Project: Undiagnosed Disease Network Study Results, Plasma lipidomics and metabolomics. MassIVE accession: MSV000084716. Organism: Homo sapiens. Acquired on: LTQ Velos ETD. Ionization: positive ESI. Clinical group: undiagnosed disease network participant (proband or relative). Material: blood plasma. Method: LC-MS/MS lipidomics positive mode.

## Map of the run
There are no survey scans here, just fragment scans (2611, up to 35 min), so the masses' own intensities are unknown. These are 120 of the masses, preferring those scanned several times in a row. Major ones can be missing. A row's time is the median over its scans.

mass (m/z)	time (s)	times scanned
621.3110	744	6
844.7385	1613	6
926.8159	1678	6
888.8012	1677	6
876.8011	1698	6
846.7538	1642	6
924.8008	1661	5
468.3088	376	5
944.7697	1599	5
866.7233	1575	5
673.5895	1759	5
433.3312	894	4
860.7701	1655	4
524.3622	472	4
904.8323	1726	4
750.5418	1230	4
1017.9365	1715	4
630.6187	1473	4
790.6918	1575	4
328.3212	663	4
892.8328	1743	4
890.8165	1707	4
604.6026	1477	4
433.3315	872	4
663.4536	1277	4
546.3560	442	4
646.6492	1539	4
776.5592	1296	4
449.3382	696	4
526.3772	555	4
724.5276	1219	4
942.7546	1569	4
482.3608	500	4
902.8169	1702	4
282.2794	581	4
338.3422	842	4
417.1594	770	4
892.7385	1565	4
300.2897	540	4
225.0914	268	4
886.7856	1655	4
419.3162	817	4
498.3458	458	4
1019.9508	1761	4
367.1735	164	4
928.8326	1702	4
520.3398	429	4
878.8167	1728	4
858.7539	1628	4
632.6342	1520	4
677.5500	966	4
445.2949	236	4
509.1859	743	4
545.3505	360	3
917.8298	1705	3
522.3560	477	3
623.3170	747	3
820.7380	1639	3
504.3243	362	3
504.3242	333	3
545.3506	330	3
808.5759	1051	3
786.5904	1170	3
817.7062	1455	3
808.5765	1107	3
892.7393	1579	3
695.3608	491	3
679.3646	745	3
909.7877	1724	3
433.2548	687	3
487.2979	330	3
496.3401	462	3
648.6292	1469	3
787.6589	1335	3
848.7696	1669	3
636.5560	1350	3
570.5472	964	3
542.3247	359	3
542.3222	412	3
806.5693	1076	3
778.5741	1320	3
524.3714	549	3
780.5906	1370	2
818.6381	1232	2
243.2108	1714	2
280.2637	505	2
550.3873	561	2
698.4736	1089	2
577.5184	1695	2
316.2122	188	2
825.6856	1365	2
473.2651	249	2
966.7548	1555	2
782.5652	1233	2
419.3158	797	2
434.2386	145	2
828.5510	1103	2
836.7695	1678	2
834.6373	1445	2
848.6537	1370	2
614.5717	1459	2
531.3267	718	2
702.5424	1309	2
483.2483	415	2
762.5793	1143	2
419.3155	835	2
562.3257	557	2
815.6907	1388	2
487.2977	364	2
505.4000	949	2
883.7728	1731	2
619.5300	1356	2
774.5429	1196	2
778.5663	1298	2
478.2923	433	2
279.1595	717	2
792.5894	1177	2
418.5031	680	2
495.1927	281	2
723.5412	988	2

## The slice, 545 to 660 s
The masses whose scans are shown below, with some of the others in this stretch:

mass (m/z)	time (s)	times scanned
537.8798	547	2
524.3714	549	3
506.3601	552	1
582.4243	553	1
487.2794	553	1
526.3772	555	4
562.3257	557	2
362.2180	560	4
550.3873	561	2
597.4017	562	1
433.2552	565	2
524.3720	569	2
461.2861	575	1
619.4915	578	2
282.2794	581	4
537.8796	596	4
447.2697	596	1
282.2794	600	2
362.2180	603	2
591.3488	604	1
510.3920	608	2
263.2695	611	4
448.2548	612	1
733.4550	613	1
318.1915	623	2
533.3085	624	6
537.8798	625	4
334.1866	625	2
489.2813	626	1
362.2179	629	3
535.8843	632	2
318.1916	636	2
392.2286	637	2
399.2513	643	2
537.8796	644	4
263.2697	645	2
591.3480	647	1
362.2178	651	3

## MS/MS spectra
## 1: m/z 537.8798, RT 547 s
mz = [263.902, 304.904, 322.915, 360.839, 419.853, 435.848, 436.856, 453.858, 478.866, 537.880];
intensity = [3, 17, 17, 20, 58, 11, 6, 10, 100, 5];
Reads as inorganic or metal-containing ion.

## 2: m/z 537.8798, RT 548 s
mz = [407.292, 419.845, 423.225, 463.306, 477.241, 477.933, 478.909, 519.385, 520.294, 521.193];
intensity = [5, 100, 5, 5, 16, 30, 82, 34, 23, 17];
Reads as inorganic or metal-containing ion. A better scan would help confirm this.

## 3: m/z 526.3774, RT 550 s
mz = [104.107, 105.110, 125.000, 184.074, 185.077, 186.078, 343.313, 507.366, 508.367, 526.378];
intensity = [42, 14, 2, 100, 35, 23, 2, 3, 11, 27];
The ion is C26H55NO7P+. What was isolated is the M+2 isotope of that ion.

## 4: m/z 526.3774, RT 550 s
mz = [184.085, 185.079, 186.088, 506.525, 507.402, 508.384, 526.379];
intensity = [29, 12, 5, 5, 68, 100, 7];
Tentative composition C26H55NO7P+. What was isolated is the M+2 isotope of that ion.

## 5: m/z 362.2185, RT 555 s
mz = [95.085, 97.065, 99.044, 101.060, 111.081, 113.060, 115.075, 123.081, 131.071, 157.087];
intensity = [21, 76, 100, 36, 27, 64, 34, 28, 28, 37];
Assigned ions: 113.060 C6H9O2+, 99.044 C5H7O2+, 97.065 C6H9O+. C17H32NO7+; most likely C17H28O7 as [M+NH4]+. No structure assigned.

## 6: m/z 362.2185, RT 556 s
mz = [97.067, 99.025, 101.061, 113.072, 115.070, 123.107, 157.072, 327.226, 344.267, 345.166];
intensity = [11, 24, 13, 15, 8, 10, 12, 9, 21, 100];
The ion is C17H32NO7+. A better scan would help confirm this.

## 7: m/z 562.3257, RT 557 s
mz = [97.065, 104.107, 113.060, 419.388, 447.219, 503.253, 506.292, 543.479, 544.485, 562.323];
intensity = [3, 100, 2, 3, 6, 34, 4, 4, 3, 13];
Peaks explained: 503.253 C23H45KO7P+, 104.107 C5H14NO+. A weak lead: LPC 18:0, C26H54NO7P, [M+K]+.

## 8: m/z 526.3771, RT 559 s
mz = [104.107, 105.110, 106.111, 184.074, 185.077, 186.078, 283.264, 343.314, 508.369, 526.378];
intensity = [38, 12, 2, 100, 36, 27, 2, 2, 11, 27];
The ion is C26H55NO7P+. What was isolated is the M+2 isotope of that ion.

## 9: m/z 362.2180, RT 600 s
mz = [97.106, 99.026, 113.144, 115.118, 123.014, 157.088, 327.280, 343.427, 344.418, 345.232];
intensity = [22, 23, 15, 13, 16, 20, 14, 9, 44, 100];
The ion is C17H32NO7+. A better scan would help confirm this.

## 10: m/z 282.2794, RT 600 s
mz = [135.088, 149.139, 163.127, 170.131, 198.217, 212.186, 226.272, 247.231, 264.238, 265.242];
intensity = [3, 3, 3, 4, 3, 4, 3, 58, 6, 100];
Tentative composition C18H36NO+.

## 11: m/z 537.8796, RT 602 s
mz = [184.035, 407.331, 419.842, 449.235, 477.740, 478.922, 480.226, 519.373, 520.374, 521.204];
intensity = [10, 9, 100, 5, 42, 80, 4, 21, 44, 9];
Reads as inorganic or metal-containing ion. A better scan would help confirm this.

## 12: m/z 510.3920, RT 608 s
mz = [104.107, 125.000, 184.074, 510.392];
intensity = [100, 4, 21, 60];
Fragments: 184.074 C5H15NO4P+, 104.107 C5H14NO+. Probably LPC O-18:0, C26H56NO6P, as [M+H]+.

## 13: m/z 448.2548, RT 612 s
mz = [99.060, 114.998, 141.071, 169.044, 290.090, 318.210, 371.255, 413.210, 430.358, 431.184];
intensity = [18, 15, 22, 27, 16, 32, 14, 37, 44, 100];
Not annotated.

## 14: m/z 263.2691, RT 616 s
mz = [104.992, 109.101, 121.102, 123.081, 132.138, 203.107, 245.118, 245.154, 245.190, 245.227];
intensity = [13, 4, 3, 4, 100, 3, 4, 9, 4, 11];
Tentative composition C14H35N2O2+.

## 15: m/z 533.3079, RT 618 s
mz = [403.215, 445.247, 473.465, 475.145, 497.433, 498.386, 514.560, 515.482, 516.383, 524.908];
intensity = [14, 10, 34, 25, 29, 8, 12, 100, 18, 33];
Tentative composition C28H46NaO8+. A better scan would help confirm this.

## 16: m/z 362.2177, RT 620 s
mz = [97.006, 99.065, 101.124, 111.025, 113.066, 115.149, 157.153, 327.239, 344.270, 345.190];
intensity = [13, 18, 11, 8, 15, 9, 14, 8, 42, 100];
The ion is C17H32NO7+. A better scan would help confirm this.

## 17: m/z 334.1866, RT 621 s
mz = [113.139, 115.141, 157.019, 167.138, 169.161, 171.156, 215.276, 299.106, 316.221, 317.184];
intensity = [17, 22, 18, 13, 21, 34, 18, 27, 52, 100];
Tentative composition C15H28NO7+. A better scan would help confirm this.

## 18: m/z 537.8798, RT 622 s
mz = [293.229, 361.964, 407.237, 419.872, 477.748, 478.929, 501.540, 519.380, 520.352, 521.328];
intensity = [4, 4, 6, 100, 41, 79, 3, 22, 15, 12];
Reads as inorganic or metal-containing ion. A better scan would help confirm this.

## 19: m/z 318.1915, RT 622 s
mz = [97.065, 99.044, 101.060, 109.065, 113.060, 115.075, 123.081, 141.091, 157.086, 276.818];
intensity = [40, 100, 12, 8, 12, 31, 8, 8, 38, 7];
Fragment formulas: 157.086 C8H13O3+, 115.075 C6H11O2+, 113.060 C6H9O2+, 101.060 C5H9O2+, 99.044 C5H7O2+, 97.065 C6H9O+. C15H28NO6+; most likely C15H24O6 as [M+NH4]+. No structure assigned.
Ranked candidates for C15H24O6 [M+NH4]+: 0.11 CC=COC1C(C2COC(C)(C)O2)OC2OC(C)(C)OC21; 0.89 none of these

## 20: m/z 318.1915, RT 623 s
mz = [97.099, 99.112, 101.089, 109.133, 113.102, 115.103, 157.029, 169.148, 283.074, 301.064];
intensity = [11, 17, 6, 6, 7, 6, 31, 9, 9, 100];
The ion is C15H28NO6+. A better scan would help confirm this. Much of the strong signal is not assigned to this ion.

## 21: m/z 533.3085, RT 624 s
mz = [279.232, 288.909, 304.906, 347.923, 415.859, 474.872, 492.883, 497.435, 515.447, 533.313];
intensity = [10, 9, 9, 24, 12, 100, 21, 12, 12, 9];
No confident match or formula.

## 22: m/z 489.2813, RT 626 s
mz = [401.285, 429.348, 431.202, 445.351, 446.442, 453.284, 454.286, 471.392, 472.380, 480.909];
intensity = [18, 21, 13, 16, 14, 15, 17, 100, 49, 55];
Tentative composition C26H42NaO7+. A better scan would help confirm this.

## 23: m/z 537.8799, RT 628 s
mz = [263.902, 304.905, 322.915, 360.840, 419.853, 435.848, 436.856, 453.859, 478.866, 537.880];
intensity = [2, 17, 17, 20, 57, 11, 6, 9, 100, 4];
Reads as inorganic or metal-containing ion.

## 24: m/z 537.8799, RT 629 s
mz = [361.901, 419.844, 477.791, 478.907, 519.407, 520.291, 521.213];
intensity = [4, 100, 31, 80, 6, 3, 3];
Reads as inorganic or metal-containing ion.

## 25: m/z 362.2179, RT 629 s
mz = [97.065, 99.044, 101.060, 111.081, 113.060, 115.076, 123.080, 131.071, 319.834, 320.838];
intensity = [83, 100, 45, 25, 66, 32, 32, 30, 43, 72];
Tentative composition C17H32NO7+. A better scan would help confirm this.

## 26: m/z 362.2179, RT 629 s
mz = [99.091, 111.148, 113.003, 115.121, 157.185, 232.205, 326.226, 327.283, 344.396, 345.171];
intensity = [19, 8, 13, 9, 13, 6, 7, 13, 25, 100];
The ion is C17H32NO7+. A better scan would help confirm this.

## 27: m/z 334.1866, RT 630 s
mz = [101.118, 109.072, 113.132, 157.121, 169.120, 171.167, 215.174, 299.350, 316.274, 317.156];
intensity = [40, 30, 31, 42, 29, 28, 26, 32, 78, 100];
No confident match or formula.

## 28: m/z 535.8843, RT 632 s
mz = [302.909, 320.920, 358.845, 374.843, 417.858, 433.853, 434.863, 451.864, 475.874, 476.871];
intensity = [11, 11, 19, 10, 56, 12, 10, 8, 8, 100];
Reads as inorganic or metal-containing ion.

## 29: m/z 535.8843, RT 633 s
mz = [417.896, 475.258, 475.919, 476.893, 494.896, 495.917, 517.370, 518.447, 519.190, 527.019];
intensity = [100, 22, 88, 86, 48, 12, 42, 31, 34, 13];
Reads as inorganic or metal-containing ion. A better scan would help confirm this.

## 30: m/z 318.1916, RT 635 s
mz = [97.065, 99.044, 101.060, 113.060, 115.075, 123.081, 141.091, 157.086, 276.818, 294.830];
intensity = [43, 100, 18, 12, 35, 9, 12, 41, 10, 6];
Assigned product ions: 157.086 C8H13O3+, 99.044 C5H7O2+, 97.065 C6H9O+. C15H28NO6+; most likely C15H24O6 as [M+NH4]+. No structure assigned.
Ranked candidates for C15H24O6 [M+NH4]+: 0.11 CC=COC1C(C2COC(C)(C)O2)OC2OC(C)(C)OC21; 0.89 none of these

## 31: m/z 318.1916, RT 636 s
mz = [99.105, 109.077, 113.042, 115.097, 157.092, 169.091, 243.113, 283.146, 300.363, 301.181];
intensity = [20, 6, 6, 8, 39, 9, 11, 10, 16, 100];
The ion is C15H28NO6+. A better scan would help confirm this. Much of the strong signal is not assigned to this ion.

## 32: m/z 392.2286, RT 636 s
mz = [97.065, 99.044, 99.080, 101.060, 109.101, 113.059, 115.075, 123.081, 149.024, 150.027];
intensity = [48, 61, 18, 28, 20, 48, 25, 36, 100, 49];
Tentative composition C18H34NO8+. A better scan would help confirm this.

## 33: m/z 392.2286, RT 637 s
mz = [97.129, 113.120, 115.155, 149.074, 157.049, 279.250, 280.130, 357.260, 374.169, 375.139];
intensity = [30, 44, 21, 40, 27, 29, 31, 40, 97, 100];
Tentative composition C18H34NO8+. A better scan would help confirm this.

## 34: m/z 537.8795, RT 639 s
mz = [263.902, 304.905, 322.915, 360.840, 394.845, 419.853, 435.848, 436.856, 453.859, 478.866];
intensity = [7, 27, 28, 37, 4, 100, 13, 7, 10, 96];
Reads as inorganic or metal-containing ion.

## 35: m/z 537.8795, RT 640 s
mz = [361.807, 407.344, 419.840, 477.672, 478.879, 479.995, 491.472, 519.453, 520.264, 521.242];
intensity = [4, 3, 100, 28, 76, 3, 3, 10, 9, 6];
Reads as inorganic or metal-containing ion. A better scan would help confirm this.

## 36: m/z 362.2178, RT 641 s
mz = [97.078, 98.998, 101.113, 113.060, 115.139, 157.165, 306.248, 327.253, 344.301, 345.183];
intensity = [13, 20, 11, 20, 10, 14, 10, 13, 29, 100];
The ion is C17H32NO7+. A better scan would help confirm this.

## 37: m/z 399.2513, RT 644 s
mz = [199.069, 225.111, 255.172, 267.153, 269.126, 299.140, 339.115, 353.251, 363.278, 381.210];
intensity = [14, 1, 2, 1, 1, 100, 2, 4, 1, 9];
The ion is C18H40O7P+. A better scan would help confirm this. Much of the strong signal is not assigned to this ion.

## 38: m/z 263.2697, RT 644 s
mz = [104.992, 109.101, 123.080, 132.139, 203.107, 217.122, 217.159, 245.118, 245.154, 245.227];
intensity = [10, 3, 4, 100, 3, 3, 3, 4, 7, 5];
Tentative composition C14H35N2O2+.

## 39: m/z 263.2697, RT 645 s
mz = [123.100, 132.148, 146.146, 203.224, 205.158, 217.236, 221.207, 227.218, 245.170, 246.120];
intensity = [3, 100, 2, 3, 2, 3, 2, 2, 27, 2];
Tentative composition C14H35N2O2+. A better scan would help confirm this. Much of the strong signal is not assigned to this ion.

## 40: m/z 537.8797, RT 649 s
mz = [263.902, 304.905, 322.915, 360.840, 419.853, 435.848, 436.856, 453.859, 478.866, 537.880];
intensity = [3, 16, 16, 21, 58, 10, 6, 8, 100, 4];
Reads as inorganic or metal-containing ion.

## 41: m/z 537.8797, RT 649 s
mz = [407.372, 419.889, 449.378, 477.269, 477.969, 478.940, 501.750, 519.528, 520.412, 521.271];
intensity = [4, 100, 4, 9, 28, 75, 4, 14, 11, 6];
Reads as inorganic or metal-containing ion. A better scan would help confirm this.

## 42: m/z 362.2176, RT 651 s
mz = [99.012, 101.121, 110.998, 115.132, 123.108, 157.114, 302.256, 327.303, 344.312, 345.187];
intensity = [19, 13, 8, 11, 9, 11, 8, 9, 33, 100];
The ion is C17H32NO7+. A better scan would help confirm this.

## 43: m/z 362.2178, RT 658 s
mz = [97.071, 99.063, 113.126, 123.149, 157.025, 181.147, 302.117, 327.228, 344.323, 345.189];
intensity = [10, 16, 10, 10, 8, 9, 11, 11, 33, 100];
The ion is C17H32NO7+. A better scan would help confirm this.

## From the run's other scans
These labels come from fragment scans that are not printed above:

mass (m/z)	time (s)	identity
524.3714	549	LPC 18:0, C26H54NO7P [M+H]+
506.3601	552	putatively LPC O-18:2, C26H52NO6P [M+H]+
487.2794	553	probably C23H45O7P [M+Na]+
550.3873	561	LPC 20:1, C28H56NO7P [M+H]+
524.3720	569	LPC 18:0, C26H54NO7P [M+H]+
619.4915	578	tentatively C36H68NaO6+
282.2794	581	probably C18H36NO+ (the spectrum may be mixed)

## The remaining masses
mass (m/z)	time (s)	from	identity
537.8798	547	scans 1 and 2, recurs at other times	probably an inorganic or metal-containing ion (perhaps background, or a peak's tail)
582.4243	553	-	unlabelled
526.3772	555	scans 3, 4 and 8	perhaps an isotope peak of C26H55NO7P+
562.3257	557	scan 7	tentatively LPC 18:0, C26H54NO7P [M+K]+
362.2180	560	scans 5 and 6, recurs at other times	probably C17H28O7 [M+NH4]+ (perhaps background, or a peak's tail)
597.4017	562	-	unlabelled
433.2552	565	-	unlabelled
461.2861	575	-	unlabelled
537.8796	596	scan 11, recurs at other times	probably an inorganic or metal-containing ion (perhaps background, or a peak's tail)
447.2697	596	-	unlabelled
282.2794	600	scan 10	tentatively C18H36NO+
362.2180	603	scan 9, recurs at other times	probably C17H32NO7+ (perhaps background, or a peak's tail)
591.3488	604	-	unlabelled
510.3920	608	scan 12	likely LPC O-18:0, C26H56NO6P [M+H]+
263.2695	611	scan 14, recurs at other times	tentatively C14H35N2O2+ (perhaps background, or a peak's tail)
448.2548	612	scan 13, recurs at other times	unlabelled (perhaps background, or a peak's tail)
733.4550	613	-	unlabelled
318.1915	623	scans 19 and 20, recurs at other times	probably C15H24O6 [M+NH4]+ (perhaps background, or a peak's tail)
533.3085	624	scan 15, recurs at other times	tentatively C28H46NaO8+ (perhaps background, or a peak's tail)
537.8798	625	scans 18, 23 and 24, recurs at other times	probably an inorganic or metal-containing ion (perhaps background, or a peak's tail)
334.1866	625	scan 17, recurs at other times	tentatively C15H28NO7+ (perhaps background, or a peak's tail)
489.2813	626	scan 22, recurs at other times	tentatively C26H42NaO7+ (perhaps background, or a peak's tail)
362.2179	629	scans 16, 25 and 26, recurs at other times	probably C17H32NO7+ (perhaps background, or a peak's tail)
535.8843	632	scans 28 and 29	probably an inorganic or metal-containing ion
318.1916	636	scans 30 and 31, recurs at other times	probably C15H24O6 [M+NH4]+ (perhaps background, or a peak's tail)
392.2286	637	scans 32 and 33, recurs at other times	tentatively C18H34NO8+ (perhaps background, or a peak's tail)
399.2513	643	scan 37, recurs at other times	probably C18H40O7P+ (the spectrum may be mixed) (perhaps background, or a peak's tail)
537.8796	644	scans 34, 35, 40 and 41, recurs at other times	probably an inorganic or metal-containing ion (perhaps background, or a peak's tail)
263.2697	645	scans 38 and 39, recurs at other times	tentatively C14H35N2O2+ (perhaps background, or a peak's tail)
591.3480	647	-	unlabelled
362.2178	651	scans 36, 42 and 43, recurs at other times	probably C17H32NO7+ (perhaps background, or a peak's tail)